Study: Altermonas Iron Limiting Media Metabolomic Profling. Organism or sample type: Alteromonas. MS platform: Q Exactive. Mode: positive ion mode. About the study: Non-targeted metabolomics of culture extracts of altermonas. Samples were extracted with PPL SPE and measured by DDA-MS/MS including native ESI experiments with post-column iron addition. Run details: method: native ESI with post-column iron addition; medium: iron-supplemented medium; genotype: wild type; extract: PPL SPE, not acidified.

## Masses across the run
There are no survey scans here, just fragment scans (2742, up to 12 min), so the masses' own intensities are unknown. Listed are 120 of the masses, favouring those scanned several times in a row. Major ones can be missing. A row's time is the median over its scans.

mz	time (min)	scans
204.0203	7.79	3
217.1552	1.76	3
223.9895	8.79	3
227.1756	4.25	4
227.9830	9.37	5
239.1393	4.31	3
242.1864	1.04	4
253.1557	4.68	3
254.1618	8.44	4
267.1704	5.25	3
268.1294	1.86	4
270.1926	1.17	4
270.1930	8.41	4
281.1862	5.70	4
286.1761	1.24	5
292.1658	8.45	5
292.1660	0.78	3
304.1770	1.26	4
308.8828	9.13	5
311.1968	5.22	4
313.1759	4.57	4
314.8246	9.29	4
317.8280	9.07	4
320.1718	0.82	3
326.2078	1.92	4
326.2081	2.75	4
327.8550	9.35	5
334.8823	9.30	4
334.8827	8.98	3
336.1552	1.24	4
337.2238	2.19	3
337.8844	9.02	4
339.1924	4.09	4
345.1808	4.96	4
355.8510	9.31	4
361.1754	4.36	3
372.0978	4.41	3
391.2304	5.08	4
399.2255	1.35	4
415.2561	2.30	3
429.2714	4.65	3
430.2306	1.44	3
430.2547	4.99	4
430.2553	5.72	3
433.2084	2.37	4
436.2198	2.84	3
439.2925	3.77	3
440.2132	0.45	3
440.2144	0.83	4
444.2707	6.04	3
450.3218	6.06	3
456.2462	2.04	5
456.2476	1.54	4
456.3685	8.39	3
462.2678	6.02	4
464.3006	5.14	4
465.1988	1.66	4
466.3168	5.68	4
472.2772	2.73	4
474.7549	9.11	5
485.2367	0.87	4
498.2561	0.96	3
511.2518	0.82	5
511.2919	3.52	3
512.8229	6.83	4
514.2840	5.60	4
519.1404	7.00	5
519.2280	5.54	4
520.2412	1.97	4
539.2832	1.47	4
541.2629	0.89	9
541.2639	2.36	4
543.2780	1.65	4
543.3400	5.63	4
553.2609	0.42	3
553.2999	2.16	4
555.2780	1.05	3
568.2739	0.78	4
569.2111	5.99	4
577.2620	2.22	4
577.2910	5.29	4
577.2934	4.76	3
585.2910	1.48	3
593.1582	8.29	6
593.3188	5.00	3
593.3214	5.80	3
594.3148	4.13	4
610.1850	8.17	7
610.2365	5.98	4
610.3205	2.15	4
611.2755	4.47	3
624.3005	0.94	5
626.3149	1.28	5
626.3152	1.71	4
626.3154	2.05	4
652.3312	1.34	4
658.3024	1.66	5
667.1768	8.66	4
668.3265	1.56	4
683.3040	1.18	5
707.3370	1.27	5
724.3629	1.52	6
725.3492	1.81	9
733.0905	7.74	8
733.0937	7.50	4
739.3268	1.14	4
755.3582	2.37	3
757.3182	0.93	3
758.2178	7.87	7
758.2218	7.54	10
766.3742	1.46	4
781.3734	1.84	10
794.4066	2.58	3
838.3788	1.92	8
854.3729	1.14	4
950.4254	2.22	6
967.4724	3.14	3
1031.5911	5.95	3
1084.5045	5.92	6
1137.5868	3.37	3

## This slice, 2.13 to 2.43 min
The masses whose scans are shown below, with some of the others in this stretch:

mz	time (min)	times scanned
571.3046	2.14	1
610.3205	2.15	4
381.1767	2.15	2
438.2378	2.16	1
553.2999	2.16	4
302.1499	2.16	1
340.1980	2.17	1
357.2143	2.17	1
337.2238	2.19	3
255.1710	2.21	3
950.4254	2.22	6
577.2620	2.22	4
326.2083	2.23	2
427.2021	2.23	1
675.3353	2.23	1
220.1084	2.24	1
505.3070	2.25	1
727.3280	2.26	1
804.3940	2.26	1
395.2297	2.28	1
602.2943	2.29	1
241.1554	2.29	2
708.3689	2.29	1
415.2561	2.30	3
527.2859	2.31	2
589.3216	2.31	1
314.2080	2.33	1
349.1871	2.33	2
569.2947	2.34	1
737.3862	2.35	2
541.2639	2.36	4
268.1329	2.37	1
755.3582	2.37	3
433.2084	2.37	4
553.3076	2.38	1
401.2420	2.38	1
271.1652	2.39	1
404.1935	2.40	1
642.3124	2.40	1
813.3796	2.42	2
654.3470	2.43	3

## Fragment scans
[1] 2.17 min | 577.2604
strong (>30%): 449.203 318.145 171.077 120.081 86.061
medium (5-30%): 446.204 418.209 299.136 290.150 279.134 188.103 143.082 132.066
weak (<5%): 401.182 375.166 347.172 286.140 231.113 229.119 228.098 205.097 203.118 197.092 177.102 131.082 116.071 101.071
Likely formula C26H36N6O9 ([M+H]+, ion C26H37N6O9+). Estimated probability 0.99.
Assigned peaks: 86.061 = C4H8NO+ | 120.081 = C8H10N+ | 132.066 = C5H10NO3+ | 143.082 = C6H11N2O2+ | 171.077 = C7H11N2O3+ | 188.103 = C7H14N3O3+ | 203.118 = C12H15N2O+ | 279.134 = C14H19N2O4+ | 290.150 = C15H20N3O3+ | 299.136 = C12H19N4O5+ | 318.145 = C16H20N3O4+ | 446.204 = C21H28N5O6+ | 449.203 = C21H29N4O7+

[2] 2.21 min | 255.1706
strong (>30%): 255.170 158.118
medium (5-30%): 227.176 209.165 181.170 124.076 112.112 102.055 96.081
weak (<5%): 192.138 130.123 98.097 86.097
Likely formula C13H22N2O3 ([M+H]+, ion C13H23N2O3+). Estimated probability 0.86. Likely class: Carboxylic acids and derivatives.
Assigned peaks: 96.081 = C6H10N+ | 102.055 = C4H8NO2+ | 112.112 = C7H14N+ | 124.076 = C7H10NO+ | 158.118 = C8H16NO2+ loss of C5H7NO | 181.170 = C11H21N2+ loss of C2H2O3 | 192.138 = C12H18NO+ loss of CH5NO2 | 209.165 = C12H21N2O+ loss of CH2O2 | 227.176 = C12H23N2O2+ loss of CO | 255.170 = precursor

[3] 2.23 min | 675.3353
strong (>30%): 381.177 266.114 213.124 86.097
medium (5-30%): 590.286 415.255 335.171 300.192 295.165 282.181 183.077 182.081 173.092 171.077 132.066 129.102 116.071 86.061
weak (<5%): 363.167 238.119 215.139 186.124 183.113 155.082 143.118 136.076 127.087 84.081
Small ions: 173.092 C7H13N2O3+, 171.077 C7H11N2O3+, 132.066 C5H10NO3+, 129.102 C6H13N2O+, 116.071 C5H10NO2+, 86.097 C5H12N+, 86.061 C4H8NO+. Commonly read as 86.097 (leucine or isoleucine immonium), though other structures fit. Ranked ion formulas (unconfirmed): C32H47N6O10+, score 0.14.

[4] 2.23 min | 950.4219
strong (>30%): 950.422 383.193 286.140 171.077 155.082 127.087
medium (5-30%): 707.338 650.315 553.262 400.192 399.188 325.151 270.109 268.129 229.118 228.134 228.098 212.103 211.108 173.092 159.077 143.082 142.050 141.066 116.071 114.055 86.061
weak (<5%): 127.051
Small ions: 173.092 C7H13N2O3+, 171.077 C7H11N2O3+, 159.077 C6H11N2O3+, 155.082 C7H11N2O2+, 143.082 C6H11N2O2+, 142.050 C6H8NO3+, 141.066 C6H9N2O2+, 127.087 C6H11N2O+, 116.071 C5H10NO2+, 114.055 C5H8NO2+, 86.061 C4H8NO+.

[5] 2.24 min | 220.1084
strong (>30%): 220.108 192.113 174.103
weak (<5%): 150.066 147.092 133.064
Composition C11H14N3O2+; not identified further. Estimated probability 1.00.
Assigned peaks: 147.092 = C9H11N2+ loss of C2H3NO2 | 174.103 = C10H12N3+ loss of CH2O2 | 192.113 = C10H14N3O+ loss of CO | 220.108 = precursor

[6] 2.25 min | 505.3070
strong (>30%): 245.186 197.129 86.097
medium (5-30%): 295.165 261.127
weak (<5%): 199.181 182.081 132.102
Ranked ion formulas (unconfirmed): C31H41N2O4+, score 0.52. Top candidate: [M+H]+ of C31H40N2O4. If C31H41N2O4+: peaks explained: 295.165 C15H23N2O4+, 261.127 C19H17O+, 245.186 C12H25N2O3+, 197.129 C10H17N2O2+, 132.102 C6H14NO2+, 86.097 C5H12N+.

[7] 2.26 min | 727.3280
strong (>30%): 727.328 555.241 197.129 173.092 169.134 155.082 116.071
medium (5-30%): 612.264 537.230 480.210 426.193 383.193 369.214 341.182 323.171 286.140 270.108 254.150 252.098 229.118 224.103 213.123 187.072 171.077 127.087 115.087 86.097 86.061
Small ions: 173.092 C7H13N2O3+, 171.077 C7H11N2O3+, 169.134 C9H17N2O+, 155.082 C7H11N2O2+, 127.087 C6H11N2O+, 116.071 C5H10NO2+, 115.087 C5H11N2O+, 86.097 C5H12N+, 86.061 C4H8NO+.

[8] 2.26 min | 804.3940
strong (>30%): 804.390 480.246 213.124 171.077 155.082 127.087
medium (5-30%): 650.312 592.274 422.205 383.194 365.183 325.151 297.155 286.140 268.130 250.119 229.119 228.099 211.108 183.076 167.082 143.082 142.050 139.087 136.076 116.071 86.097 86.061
Small ions: 171.077 C7H11N2O3+, 167.082 C8H11N2O2+, 155.082 C7H11N2O2+, 143.082 C6H11N2O2+, 142.050 C6H8NO3+, 139.087 C7H11N2O+, 136.076 C8H10NO+, 127.087 C6H11N2O+, 116.071 C5H10NO2+, 86.061 C4H8NO+.

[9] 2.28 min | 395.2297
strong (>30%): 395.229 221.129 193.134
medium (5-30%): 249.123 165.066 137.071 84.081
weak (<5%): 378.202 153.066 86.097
Ranked ion formulas (unconfirmed): C19H31N4O5+, score 0.89. Top candidate: [M+H]+ of C19H30N4O5. If C19H31N4O5+: assigned product ions: 249.123 C13H17N2O3+, 221.129 C12H17N2O2+, 193.134 C11H17N2O+, 165.066 C8H9N2O2+, 137.071 C7H9N2O+, 84.081 C5H10N+.

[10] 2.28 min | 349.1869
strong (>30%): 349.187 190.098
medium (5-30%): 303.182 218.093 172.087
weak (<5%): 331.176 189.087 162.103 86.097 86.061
Best ion formula, uncertain: C17H25N4O4+. Estimated probability 0.71. Likely class: Carboxylic acids and derivatives.
Assigned peaks: 172.087 = C10H10N3+ | 190.098 = C10H12N3O+ | 218.093 = C11H12N3O2+ | 303.182 = C16H23N4O2+ loss of CH2O2 | 349.187 = precursor

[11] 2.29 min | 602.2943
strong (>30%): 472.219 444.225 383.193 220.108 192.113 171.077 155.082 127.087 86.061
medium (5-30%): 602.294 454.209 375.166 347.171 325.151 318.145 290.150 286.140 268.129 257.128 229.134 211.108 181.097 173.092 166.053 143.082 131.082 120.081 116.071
Likely formula C28H39N7O8 ([M+H]+, ion C28H40N7O8+). Estimated probability 0.76.
Assigned peaks: 86.061 = C4H8NO+ | 116.071 = C5H10NO2+ | 120.081 = C8H10N+ | 127.087 = C6H11N2O+ | 131.082 = C5H11N2O2+ | 143.082 = C6H11N2O2+ | 155.082 = C7H11N2O2+ | 171.077 = C7H11N2O3+ | 173.092 = C7H13N2O3+ | 181.097 = C9H13N2O2+ | 192.113 = C10H14N3O+ | 211.108 = C10H15N2O3+ | 220.108 = C11H14N3O2+ | 229.134 = C14H17N2O+ | 257.128 = C15H17N2O2+ | 268.129 = C12H18N3O4+ | 286.140 = C12H20N3O5+ | 290.150 = C15H20N3O3+ | 318.145 = C16H20N3O4+ | 325.151 = C14H21N4O5+ | 375.166 = C18H23N4O5+ | 383.193 = C17H27N4O6+ | 444.225 = C22H30N5O5+ | 454.209 = C23H28N5O5+ | 472.219 = C23H30N5O6+ | 602.294 = precursor

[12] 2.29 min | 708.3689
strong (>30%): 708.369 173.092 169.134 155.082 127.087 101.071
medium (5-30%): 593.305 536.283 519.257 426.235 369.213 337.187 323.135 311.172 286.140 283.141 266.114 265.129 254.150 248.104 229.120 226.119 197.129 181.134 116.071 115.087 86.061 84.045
Likely formula C31H49N9O10 ([M+H]+, ion C31H50N9O10+). Estimated probability 0.83.
Assigned peaks: 84.045 = C4H6NO+ | 86.061 = C4H8NO+ | 101.071 = C4H9N2O+ | 115.087 = C5H11N2O+ | 116.071 = C5H10NO2+ | 127.087 = C6H11N2O+ | 155.082 = C7H11N2O2+ | 169.134 = C9H17N2O+ | 173.092 = C7H13N2O3+ | 181.134 = C10H17N2O+ | 197.129 = C10H17N2O2+ | 226.119 = C10H16N3O3+ | 229.120 = C11H13N6+ | 248.104 = C12H14N3O3+ | 254.150 = C12H20N3O3+ | 266.114 = C12H16N3O4+ | 286.140 = C12H20N3O5+ | 311.172 = C14H23N4O4+ | 519.257 = C24H35N6O7+ | 536.283 = C24H38N7O7+ | 593.305 = C26H41N8O8+ | 708.369 = precursor

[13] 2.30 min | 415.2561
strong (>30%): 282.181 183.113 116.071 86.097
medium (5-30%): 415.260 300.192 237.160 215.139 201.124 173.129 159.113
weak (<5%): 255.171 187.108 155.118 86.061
Likely formula C19H34N4O6 ([M+H]+, ion C19H35N4O6+). Estimated probability 0.95. Likely class: Polypeptides.
Assigned peaks: 86.097 = C5H12N+ | 116.071 = C5H10NO2+ | 159.113 = C7H15N2O2+ | 173.129 = C8H17N2O2+ | 183.113 = C9H15N2O2+ | 201.124 = C9H17N2O3+ | 215.139 = C10H19N2O3+ | 237.160 = C13H21N2O2+ | 282.181 = C14H24N3O3+ | 300.192 = C14H26N3O4+ | 415.260 = precursor
Chance of each structure for C19H34N4O6 [M+H]+: 0.16 CCC(C)C(N)C(=O)NC(CO)C(=O)NC(C(=O)N1CCCC1C(=O)O)C(C)C (in silico) | 0.84 other

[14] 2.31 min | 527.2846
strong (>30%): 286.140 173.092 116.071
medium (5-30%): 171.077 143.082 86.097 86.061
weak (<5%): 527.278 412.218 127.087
Best ion formula, uncertain: C23H39N6O8+. Estimated probability 0.73.
Assigned peaks: 86.061 = C4H8NO+ | 86.097 = C5H12N+ | 116.071 = C5H10NO2+ | 143.082 = C6H11N2O2+ | 171.077 = C7H11N2O3+ | 173.092 = C7H13N2O3+ | 286.140 = C12H20N3O5+ | 527.278 = precursor

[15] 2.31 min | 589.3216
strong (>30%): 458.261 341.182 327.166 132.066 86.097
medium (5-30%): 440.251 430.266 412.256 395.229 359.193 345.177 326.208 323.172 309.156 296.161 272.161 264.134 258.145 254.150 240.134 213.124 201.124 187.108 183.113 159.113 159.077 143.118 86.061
Small ions: 159.113 C7H15N2O2+, 159.077 C6H11N2O3+, 143.118 C7H15N2O+, 132.066 C5H10NO3+, 86.097 C5H12N+, 86.061 C4H8NO+. Commonly read as 86.097 (leucine or isoleucine immonium), though other structures fit.

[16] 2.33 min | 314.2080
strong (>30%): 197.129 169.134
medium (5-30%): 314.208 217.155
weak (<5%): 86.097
Tentatively Pro-Val-Val, CC(C)C(NC(=O)C(NC(=O)C1CCCN1)C(C)C)C(=O)O or a related isomer (C15H27N3O4, [M+H]+). Estimated probability 0.61. Likely class: Polypeptides.
Assigned peaks: 169.134 = C9H17N2O+ | 197.129 = C10H17N2O2+ | 217.155 = C10H21N2O3+ loss of C5H7NO | 314.208 = precursor

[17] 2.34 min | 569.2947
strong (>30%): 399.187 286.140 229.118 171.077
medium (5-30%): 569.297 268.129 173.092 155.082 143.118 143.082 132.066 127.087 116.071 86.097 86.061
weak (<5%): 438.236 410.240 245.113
Likely formula C25H40N6O9 ([M+H]+, ion C25H41N6O9+). Estimated probability 0.91.
Assigned peaks: 86.061 = C4H8NO+ | 86.097 = C5H12N+ | 116.071 = C5H10NO2+ | 127.087 = C6H11N2O+ | 132.066 = C5H10NO3+ | 143.082 = C6H11N2O2+ | 143.118 = C7H15N2O+ | 155.082 = C7H11N2O2+ | 171.077 = C7H11N2O3+ | 173.092 = C7H13N2O3+ | 229.118 = C10H17N2O4+ | 268.129 = C12H18N3O4+ | 286.140 = C12H20N3O5+ | 399.187 = C17H27N4O7+ | 438.236 = C20H32N5O6+ | 569.297 = precursor
Chance of each structure for C25H40N6O9 [M+H]+: 0.08 CC(C)CC(NC(=O)CN)C(=O)N1CC(O)CC1C(=O)NCC(=O)N1CCCC1C(=O)N1CC(O)CC1C(=O)O (in silico) | 0.03 CCC(C)C(NC(=O)CN)C(=O)N1CC(O)CC1C(=O)NCC(=O)N1CCCC1C(=O)N1CC(O)CC1C(=O)O (in silico) | 0.89 other

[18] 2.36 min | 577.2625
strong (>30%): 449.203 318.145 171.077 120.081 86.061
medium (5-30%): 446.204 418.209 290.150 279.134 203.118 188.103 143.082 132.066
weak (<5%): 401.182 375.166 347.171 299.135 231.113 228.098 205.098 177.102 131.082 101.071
Likely formula C26H36N6O9 ([M+H]+, ion C26H37N6O9+). Estimated probability 0.99.
Assigned peaks: 86.061 = C4H8NO+ | 120.081 = C8H10N+ | 132.066 = C5H10NO3+ | 143.082 = C6H11N2O2+ | 171.077 = C7H11N2O3+ | 188.103 = C7H14N3O3+ | 203.118 = C12H15N2O+ | 231.113 = C13H15N2O2+ | 279.134 = C14H19N2O4+ | 290.150 = C15H20N3O3+ | 318.145 = C16H20N3O4+ | 446.204 = C21H28N5O6+ | 449.203 = C21H29N4O7+

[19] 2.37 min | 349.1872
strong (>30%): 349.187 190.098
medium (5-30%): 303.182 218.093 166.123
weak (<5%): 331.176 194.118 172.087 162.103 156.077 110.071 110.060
Best ion formula, uncertain: C17H25N4O4+. Estimated probability 0.71. Likely class: Carboxylic acids and derivatives.
Assigned peaks: 110.060 = C6H8NO+ | 166.123 = C10H16NO+ | 190.098 = C10H12N3O+ | 218.093 = C11H12N3O2+ | 303.182 = C16H23N4O2+ loss of CH2O2 | 349.187 = precursor

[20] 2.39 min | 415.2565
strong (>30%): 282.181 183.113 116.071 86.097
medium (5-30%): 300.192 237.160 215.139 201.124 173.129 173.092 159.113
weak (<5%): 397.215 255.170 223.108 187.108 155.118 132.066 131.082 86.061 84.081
Likely formula C19H34N4O6 ([M+H]+, ion C19H35N4O6+). Estimated probability 0.99. Likely class: Polypeptides.
Assigned peaks: 86.097 = C5H12N+ | 116.071 = C5H10NO2+ | 159.113 = C7H15N2O2+ | 173.092 = C7H13N2O3+ | 173.129 = C8H17N2O2+ | 183.113 = C9H15N2O2+ | 201.124 = C9H17N2O3+ | 215.139 = C10H19N2O3+ | 237.160 = C13H21N2O2+ | 282.181 = C14H24N3O3+ | 300.192 = C14H26N3O4+
Chance of each structure for C19H34N4O6 [M+H]+: 0.12 CC(C)CC(N)C(=O)NC(CO)C(=O)NC(C(=O)N1CCCC1C(=O)O)C(C)C (in silico) | 0.07 CCC(C)C(N)C(=O)NC(CO)C(=O)NC(C(=O)N1CCCC1C(=O)O)C(C)C (in silico) | 0.81 other

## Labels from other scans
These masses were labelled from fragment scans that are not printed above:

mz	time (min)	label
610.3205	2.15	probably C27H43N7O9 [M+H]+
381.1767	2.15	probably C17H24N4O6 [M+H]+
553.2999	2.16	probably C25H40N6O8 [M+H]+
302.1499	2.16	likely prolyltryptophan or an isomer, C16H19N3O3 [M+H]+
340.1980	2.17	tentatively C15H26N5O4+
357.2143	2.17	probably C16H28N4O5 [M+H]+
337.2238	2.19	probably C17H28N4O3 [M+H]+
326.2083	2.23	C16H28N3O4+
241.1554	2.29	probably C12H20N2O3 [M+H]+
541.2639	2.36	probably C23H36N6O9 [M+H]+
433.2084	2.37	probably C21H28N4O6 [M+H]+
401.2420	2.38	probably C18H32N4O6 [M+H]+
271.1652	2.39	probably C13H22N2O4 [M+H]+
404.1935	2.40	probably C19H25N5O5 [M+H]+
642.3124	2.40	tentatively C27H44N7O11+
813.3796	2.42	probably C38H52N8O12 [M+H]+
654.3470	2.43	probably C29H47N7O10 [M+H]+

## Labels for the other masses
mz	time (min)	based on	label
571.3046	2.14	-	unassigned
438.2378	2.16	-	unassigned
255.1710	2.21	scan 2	probably C13H22N2O3 [M+H]+
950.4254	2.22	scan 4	unassigned
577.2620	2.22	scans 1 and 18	probably C26H36N6O9 [M+H]+
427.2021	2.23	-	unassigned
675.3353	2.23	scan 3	unassigned
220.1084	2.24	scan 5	C11H14N3O2+
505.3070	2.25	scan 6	unassigned
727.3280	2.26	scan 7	unassigned
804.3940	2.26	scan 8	unassigned
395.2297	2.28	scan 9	unassigned
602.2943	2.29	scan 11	probably C28H39N7O8 [M+H]+
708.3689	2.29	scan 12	probably C31H49N9O10 [M+H]+
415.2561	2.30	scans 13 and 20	probably C19H34N4O6 [M+H]+
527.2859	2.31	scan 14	tentatively C23H39N6O8+
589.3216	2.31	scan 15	unassigned
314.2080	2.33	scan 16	tentatively Pro-Val-Val or an isomer, C15H27N3O4 [M+H]+
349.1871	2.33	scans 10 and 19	tentatively C17H25N4O4+
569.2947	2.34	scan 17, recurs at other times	probably C25H40N6O9 [M+H]+ (perhaps background, or a peak's tail)
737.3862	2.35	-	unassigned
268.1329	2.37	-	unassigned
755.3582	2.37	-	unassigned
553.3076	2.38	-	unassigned